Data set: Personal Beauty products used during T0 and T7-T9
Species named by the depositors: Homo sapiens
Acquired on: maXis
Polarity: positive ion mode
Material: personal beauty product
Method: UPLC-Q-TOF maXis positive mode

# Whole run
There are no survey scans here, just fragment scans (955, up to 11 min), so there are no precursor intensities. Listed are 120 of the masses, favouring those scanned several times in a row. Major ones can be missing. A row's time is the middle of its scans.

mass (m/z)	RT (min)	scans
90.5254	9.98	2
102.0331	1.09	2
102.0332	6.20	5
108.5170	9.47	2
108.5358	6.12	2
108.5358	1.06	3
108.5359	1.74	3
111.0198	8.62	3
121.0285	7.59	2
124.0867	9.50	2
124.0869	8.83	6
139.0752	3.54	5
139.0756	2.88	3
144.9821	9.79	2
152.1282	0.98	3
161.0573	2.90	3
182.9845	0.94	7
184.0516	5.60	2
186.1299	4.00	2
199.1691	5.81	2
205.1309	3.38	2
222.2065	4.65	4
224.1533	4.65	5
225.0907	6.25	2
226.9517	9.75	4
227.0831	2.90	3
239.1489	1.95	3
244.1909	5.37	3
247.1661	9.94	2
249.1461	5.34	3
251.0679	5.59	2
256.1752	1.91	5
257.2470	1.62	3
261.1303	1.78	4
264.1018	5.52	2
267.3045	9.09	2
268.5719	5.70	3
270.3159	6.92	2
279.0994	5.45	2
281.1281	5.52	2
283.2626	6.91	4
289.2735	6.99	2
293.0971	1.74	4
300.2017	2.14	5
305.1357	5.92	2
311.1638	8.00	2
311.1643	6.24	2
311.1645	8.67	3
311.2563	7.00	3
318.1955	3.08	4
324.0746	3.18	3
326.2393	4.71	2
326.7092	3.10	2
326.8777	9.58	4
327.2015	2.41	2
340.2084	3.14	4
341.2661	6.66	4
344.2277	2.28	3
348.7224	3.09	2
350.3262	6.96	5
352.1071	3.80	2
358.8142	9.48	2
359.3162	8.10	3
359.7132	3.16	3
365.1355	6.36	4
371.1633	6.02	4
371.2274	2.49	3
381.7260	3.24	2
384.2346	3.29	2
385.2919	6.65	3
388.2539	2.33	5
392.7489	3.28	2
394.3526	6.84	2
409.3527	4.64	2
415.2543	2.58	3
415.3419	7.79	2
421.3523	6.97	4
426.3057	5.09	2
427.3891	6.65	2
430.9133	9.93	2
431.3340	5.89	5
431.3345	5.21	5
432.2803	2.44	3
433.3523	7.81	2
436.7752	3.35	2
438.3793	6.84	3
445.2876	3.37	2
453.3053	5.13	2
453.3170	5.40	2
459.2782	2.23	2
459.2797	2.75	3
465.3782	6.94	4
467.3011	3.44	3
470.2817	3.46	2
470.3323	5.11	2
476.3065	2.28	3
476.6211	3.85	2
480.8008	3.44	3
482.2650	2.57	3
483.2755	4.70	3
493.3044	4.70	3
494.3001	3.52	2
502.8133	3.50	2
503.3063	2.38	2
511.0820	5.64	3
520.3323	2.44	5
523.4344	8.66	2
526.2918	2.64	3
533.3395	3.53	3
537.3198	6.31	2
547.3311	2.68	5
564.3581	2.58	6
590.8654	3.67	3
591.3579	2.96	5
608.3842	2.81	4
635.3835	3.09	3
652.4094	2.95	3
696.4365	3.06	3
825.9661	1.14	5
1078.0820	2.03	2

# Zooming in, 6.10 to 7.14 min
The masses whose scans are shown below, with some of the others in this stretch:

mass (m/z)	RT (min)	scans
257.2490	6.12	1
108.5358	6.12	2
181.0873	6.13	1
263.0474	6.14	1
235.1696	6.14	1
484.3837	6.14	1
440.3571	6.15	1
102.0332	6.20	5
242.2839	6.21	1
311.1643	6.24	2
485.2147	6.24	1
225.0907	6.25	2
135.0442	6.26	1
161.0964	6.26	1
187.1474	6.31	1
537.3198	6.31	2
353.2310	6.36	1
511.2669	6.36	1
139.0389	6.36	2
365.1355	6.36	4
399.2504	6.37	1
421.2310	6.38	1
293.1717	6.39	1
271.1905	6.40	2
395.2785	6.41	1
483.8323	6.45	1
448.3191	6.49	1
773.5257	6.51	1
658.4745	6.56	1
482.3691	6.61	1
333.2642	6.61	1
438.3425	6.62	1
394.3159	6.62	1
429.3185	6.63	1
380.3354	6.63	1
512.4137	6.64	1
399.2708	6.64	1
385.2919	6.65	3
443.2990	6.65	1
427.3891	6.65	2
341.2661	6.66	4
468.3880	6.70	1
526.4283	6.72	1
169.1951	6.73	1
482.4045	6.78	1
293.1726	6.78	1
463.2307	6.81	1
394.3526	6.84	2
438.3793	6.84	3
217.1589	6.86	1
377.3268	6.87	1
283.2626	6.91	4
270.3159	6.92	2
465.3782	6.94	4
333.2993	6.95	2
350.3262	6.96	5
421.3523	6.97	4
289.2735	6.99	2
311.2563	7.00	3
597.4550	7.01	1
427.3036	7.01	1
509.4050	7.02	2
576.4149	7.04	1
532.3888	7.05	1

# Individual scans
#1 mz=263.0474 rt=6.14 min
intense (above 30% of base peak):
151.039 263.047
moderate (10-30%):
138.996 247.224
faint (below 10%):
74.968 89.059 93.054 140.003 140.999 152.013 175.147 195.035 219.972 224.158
Tentatively 4-chloro-2-hydroxy-4-methoxybenzophenone, COc1ccc(C(=O)c2ccc(Cl)cc2)c(O)c1 (C14H11ClO3, [M+H]+).
Peak assignments: 263.047 C14H12ClO3+ (precursor); 151.039 C8H7O3+; 138.996 C7H4ClO+

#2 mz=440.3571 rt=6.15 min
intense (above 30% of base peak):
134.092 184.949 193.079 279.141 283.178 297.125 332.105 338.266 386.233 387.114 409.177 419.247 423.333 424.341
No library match. No formula scored well.

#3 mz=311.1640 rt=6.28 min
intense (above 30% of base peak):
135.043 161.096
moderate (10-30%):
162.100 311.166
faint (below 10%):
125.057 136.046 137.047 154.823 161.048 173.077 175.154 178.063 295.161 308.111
Likely Avobenzone, COc1ccc(C(=O)CC(=O)c2ccc(C(C)(C)C)cc2)cc1 or a close isomer (C20H22O3, [M+H]+). Class: Linear 1,3-diarylpropanoids.
Peak assignments: 311.166 C20H23O3+ (precursor); 161.096 C11H13O+; 135.043 C8H7O2+
Structure candidates for C20H22O3 [M+H]+, most likely first: Avobenzone, COc1ccc(C(=O)CC(=O)c2ccc(C(C)(C)C)cc2)cc1 46%; not listed 54%

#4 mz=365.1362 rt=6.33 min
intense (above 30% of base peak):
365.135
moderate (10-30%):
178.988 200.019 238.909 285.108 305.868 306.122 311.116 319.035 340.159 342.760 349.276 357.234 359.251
The ion is C20H22NaO5+. This ion alone may not settle the call. Some main peaks are unassigned, so the spectrum may be mixed.

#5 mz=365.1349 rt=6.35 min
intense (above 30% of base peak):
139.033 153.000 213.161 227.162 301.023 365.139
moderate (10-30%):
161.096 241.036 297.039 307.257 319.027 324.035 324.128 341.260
Best ion formula, uncertain: C20H22NaO5+. This ion alone may not settle the call. Some main peaks are unassigned, so the spectrum may be mixed.

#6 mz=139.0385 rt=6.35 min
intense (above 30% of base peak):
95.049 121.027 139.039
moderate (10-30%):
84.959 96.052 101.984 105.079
Tentatively 4-Hydroxybenzoic acid, O=C(O)c1ccc(O)cc1 or a related isomer (C7H6O3, [M+H]+). Class: Benzene and substituted derivatives.
Peak assignments: 139.039 C7H7O3+ (precursor); 121.027 C7H5O2+; 95.049 C6H7O+
Structure candidates for C7H6O3 [M+H]+, most likely first: 4-Hydroxybenzoic acid, O=C(O)c1ccc(O)cc1 38%; 3-hydroxybenzoic acid, O=C(O)c1cccc(O)c1 8%; not listed 54%

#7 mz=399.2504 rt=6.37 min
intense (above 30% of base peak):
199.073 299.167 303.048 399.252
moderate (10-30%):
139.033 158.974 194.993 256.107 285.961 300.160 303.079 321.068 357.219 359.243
Tentatively Tri(butoxyethyl)phosphate, CCCCOCCOP(=O)(OCCOCCCC)OCCOCCCC (C18H39O7P, [M+H]+). Some main peaks are unassigned, so the spectrum may be mixed.

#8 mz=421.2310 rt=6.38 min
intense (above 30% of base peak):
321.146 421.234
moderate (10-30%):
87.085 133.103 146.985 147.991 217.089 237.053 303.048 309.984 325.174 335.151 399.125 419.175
Elutes with scan 7, and the two masses fit one molecule, C18H39O7P, as [M+H]+ there and [M+Na]+ here. So this ion is probably C18H39NaO7P+.

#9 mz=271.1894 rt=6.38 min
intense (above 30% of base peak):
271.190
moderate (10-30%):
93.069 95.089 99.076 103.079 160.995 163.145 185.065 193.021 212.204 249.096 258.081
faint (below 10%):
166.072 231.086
Best ion formula, uncertain: C15H27O4+. Some main peaks are unassigned, so the spectrum may be mixed.

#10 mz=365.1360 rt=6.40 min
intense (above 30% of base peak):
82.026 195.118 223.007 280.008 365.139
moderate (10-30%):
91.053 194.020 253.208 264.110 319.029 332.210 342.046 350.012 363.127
Best ion formula, uncertain: C20H22NaO5+. This ion alone may not settle the call.

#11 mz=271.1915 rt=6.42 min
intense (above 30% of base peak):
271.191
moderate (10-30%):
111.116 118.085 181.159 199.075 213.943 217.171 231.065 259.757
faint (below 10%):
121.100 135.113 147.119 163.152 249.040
Best ion formula, uncertain: C15H27O4+. This scan alone may not settle the call.

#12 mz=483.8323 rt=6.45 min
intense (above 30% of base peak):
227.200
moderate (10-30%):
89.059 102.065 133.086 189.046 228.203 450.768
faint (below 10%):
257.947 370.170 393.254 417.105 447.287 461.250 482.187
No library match. No formula scored well. Fragments with one fitting formula: 102.065 C3H8N3O+, 89.059 C4H9O2+.

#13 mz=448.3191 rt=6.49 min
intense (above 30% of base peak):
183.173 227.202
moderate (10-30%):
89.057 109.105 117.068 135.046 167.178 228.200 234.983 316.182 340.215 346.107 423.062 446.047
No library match. No formula scored well. Fragments with one fitting formula: 167.178 C12H23+.

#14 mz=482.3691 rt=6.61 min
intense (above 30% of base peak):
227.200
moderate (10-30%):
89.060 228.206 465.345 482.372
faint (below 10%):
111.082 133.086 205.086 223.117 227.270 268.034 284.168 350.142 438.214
Likely CCCCCCCCCCCC(=O)OCCOCCOCCOCCOCCOCCO or a close isomer (C24H48O8, [M+NH4]+). Class: Fatty Acyls.
Peak assignments: 482.372 C24H52NO8+ (precursor); 465.345 C24H49O8+; 284.168 C11H26NO7+; 227.200 C14H27O2+; 223.117 C9H19O6+; 205.086 C12H13O3+; 133.086 C6H13O3+; 89.060 C4H9O2+

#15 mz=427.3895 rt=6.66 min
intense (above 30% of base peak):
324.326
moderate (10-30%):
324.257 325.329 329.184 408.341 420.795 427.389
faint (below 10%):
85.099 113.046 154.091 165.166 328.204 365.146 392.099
Tentatively carboxymethyl-dimethyl-[3-(octadecanoylamino)propyl]azanium, CCCCCCCCCCCCCCCCCC(=O)NCCC[N+](C)(C)CC(=O)[O-] or a related isomer (C25H50N2O3, [M+H]+). This scan alone may not settle the call.
Peak assignments: 427.389 C25H51N2O3+ (precursor); 324.326 C21H42NO+

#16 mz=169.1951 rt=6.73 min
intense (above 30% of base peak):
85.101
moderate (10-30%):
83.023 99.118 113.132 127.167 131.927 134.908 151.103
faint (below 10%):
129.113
Best ion formula, uncertain: C12H25+.
Peak assignments: 113.132 C8H17+; 85.101 C6H13+

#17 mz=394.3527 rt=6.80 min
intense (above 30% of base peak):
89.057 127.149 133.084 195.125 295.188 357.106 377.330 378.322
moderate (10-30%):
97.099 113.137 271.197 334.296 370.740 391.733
The ion is C21H48NO5+. This scan alone may not settle the call. Some main peaks are unassigned, so the spectrum may be mixed.

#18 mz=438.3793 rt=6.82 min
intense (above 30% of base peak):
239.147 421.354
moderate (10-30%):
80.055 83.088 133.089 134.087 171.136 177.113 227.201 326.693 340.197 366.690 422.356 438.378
The ion is C23H52NO6+. Class: Organooxygen compounds. This scan alone may not settle the call.
Peak assignments: 438.378 C23H52NO6+ (precursor); 421.354 C23H49O6+; 239.147 C10H23O6+; 227.201 C14H27O2+

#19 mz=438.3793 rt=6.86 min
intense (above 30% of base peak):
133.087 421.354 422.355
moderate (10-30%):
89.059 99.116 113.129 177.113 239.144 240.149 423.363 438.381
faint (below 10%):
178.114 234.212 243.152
Ion C23H52NO6+, likely [M+NH4]+ of C23H48O6; structure open. Class: Organooxygen compounds. This scan alone may not settle the call.
Peak assignments: 438.381 C23H52NO6+ (precursor); 421.354 C23H49O6+; 99.116 C7H15+
Structure candidates for C23H48O6 [M+NH4]+, most likely first: 2-[2-[2-[2-(2-tridecoxyethoxy)ethoxy]ethoxy]ethoxy]ethanol, CCCCCCCCCCCCCOCCOCCOCCOCCOCCO 34%; CCCCCCCCCCC(C)COCCOCCOCCOCCOCCO (in silico) 3%; not listed 63%

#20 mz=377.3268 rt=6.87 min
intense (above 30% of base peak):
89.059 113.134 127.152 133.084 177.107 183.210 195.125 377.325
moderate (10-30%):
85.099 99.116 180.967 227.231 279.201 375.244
Ion C21H45O5+, likely [M+H]+ of C21H44O5; structure open. Some main peaks are unassigned, so the spectrum may be mixed.

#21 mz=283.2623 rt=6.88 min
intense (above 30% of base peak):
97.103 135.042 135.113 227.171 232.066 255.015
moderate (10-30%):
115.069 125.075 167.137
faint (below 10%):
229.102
The ion is C18H35O2+. This scan alone may not settle the call. Some main peaks are unassigned, so the spectrum may be mixed.

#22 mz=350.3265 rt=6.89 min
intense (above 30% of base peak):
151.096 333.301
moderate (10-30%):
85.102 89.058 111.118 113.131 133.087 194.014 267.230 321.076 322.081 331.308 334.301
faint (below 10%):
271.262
Tentatively 2-[2-(2-tridecoxyethoxy)ethoxy]ethanol, CCCCCCCCCCCCCOCCOCCOCCO or a related isomer (C19H40O4, [M+NH4]+).
Peak assignments: 333.301 C19H41O4+; 271.262 C17H35O2+; 151.096 C6H15O4+; 111.118 C8H15+; 85.102 C6H13+

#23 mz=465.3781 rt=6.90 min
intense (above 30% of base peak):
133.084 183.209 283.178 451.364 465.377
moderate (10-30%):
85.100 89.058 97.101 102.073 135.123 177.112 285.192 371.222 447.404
Best ion formula, uncertain: C25H53O7+. The call may need more than this one scan. Some main peaks are unassigned, so the spectrum may be mixed.

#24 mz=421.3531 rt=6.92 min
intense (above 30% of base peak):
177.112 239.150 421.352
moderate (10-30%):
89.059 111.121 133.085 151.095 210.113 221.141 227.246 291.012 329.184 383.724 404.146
Ion C23H49O6+, likely [M+H]+ of C23H48O6; structure open. Some main peaks are unassigned, so the spectrum may be mixed.

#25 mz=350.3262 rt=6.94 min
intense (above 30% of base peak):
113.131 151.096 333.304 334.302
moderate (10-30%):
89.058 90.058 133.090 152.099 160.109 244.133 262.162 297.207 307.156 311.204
Best ion formula, uncertain: C19H44NO4+.

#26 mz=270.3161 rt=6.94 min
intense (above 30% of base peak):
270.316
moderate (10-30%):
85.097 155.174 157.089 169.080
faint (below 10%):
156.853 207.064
Best ion formula, uncertain: C18H40N+.

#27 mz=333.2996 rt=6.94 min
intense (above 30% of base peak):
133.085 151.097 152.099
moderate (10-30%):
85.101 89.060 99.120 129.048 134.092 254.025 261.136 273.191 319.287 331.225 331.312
Appears at about the same time as scan 22, and together they fit one molecule, C19H40O4, as [M+NH4]+ there and [M+H]+ here. That would make the ion C19H41O4+.

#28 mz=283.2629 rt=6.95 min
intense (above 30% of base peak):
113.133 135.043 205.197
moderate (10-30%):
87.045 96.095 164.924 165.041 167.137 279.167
The ion is C18H35O2+. This scan alone may not settle the call.

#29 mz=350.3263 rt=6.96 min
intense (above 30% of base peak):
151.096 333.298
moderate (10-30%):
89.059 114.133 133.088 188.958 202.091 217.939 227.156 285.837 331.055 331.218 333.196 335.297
Tentatively 2-[2-(2-tridecoxyethoxy)ethoxy]ethanol, CCCCCCCCCCCCCOCCOCCOCCO or a related isomer (C19H40O4, [M+NH4]+).

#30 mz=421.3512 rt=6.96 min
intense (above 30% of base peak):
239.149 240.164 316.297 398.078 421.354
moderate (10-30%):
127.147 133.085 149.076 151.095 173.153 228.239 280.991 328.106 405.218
Best ion formula, uncertain: C23H49O6+. This scan alone may not settle the call. Some main peaks are unassigned, so the spectrum may be mixed.

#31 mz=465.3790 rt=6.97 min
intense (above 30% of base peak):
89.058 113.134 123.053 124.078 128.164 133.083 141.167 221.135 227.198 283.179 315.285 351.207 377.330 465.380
Best ion formula, uncertain: C25H53O7+. Some main peaks are unassigned, so the spectrum may be mixed.

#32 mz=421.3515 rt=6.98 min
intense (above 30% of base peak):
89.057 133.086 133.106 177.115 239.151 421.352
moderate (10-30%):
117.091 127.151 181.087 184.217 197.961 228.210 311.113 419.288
Ion C23H49O6+, likely [M+H]+ of C23H48O6; structure open. Some main peaks are unassigned, so the spectrum may be mixed.

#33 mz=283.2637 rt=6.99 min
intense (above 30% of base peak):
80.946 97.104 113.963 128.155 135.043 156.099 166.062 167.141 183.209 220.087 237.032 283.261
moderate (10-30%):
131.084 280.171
The ion is C18H35O2+. This scan alone may not settle the call. Some main peaks are unassigned, so the spectrum may be mixed.

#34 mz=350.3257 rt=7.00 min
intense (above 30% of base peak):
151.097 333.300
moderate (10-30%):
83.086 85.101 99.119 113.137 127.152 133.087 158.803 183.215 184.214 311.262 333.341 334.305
Likely 2-[2-(2-tridecoxyethoxy)ethoxy]ethanol, CCCCCCCCCCCCCOCCOCCOCCO or a close isomer (C19H40O4, [M+NH4]+).
Peak assignments: 333.300 C19H41O4+; 151.097 C6H15O4+; 85.101 C6H13+; 83.086 C6H11+

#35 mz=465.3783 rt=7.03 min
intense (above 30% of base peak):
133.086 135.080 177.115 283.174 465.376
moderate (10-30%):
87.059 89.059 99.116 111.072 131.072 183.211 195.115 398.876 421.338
Best ion formula, uncertain: C25H53O7+. Some main peaks are unassigned, so the spectrum may be mixed.

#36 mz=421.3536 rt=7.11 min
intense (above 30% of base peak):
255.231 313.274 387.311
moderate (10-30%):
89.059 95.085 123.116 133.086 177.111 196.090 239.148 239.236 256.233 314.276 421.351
Best ion formula, uncertain: C23H49O6+. This scan alone may not settle the call.

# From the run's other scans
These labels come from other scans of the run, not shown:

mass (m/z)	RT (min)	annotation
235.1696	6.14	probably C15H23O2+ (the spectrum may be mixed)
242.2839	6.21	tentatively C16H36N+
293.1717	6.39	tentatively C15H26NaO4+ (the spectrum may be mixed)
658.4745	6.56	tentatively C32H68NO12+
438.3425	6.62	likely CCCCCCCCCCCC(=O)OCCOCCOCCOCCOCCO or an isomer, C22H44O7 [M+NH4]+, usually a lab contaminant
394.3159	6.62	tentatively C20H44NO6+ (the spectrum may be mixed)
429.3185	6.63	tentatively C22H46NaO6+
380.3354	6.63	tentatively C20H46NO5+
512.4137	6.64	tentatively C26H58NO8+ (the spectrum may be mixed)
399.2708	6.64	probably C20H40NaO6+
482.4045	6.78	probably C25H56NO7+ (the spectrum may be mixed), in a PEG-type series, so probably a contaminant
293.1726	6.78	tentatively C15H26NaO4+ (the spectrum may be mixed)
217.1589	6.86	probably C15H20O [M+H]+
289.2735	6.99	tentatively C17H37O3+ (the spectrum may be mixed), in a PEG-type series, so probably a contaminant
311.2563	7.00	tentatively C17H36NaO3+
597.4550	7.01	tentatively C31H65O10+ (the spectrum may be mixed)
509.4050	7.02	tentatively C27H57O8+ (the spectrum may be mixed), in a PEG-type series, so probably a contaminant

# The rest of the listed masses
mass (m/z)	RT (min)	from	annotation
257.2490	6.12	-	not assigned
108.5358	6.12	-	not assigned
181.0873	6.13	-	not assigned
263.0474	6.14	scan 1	tentatively 4-chloro-2-hydroxy-4-methoxybenzophenone, C14H11ClO3 [M+H]+
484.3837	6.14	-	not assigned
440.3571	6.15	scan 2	not assigned
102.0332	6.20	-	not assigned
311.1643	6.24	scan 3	likely Avobenzone or an isomer, C20H22O3 [M+H]+
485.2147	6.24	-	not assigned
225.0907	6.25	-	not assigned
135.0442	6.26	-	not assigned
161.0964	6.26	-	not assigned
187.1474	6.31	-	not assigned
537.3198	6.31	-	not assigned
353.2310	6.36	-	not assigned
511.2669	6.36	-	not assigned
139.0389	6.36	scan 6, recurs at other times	tentatively 4-Hydroxybenzoic acid or an isomer, C7H6O3 [M+H]+ (perhaps background, or a peak's tail)
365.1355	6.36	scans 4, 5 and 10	probably C20H22NaO5+ (the spectrum may be mixed)
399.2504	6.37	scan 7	tentatively Tri(butoxyethyl)phosphate, C18H39O7P [M+H]+ (the spectrum may be mixed), usually a lab contaminant
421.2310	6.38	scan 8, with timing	probably [M+Na]+ of the molecule that gives 399.2504 (tentatively Tri(butoxyethyl)phosphate), usually a lab contaminant
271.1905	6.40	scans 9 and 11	tentatively C15H27O4+ (the spectrum may be mixed)
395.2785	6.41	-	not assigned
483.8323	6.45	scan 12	not assigned
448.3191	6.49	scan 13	not assigned
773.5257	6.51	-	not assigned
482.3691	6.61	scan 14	likely CCCCCCCCCCCC(=O)OCCOCCOCCOCCOCCOCCO or an isomer, C24H48O8 [M+NH4]+, usually a lab contaminant
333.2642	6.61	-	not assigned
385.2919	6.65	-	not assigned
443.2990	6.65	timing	probably [M+Na]+ of the molecule that gives 438.3425 (likely CCCCCCCCCCCC(=O)OCCOCCOCCOCCOCCO or an isomer), usually a lab contaminant
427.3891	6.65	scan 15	tentatively carboxymethyl-dimethyl-[3-(octadecanoylamino)propyl]azanium or an isomer, C25H50N2O3 [M+H]+, usually a lab contaminant
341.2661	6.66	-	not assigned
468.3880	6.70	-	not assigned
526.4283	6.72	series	probably an ethoxylated polymer, one of a series 44.026 Da apart in neutral mass
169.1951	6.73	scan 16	tentatively C12H25+
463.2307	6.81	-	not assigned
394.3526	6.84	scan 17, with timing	probably [M+NH4]+ of the molecule that gives 377.3268 (C21H44O5), in a PEG-type series, so probably a contaminant
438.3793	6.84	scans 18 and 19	probably C23H48O6 [M+NH4]+, in a PEG-type series, so probably a contaminant
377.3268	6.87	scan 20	probably C21H44O5 [M+H]+ (the spectrum may be mixed), in a PEG-type series, so probably a contaminant
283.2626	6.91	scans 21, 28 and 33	probably C18H35O2+ (the spectrum may be mixed)
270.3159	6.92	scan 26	tentatively C18H40N+
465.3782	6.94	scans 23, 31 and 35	tentatively C25H53O7+ (the spectrum may be mixed), in a PEG-type series, so probably a contaminant
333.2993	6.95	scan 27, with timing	probably [M+H]+ of the molecule that gives 350.3262 (likely 2-[2-(2-tridecoxyethoxy)ethoxy]ethanol or an isomer), usually a lab contaminant
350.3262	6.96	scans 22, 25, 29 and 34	likely 2-[2-(2-tridecoxyethoxy)ethoxy]ethanol or an isomer, C19H40O4 [M+NH4]+, usually a lab contaminant
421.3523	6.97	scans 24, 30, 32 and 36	probably C23H48O6 [M+H]+ (the spectrum may be mixed), in a PEG-type series, so probably a contaminant
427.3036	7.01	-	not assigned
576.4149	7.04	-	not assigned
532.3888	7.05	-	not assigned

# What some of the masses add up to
- At 6.37 min, 2 masses probably come from one molecule, tentatively Tri(butoxyethyl)phosphate (C18H39O7P), usually a lab contaminant: 399.2504 [M+H]+ and 421.2310 [M+Na]+.
- At 6.62 min, 2 masses probably come from one molecule, likely CCCCCCCCCCCC(=O)OCCOCCOCCOCCOCCO or an isomer (C22H44O7), usually a lab contaminant: 438.3425 [M+NH4]+ and 443.2990 [M+Na]+.
- At 6.87 min, 2 masses probably come from one molecule, C21H44O5, in a PEG-type series, so probably a contaminant: 377.3268 [M+H]+ and 394.3526 [M+NH4]+.
- At 6.96 min, 2 masses probably come from one molecule, likely 2-[2-(2-tridecoxyethoxy)ethoxy]ethanol or an isomer (C19H40O4), usually a lab contaminant: 350.3262 [M+NH4]+ and 333.2993 [M+H]+.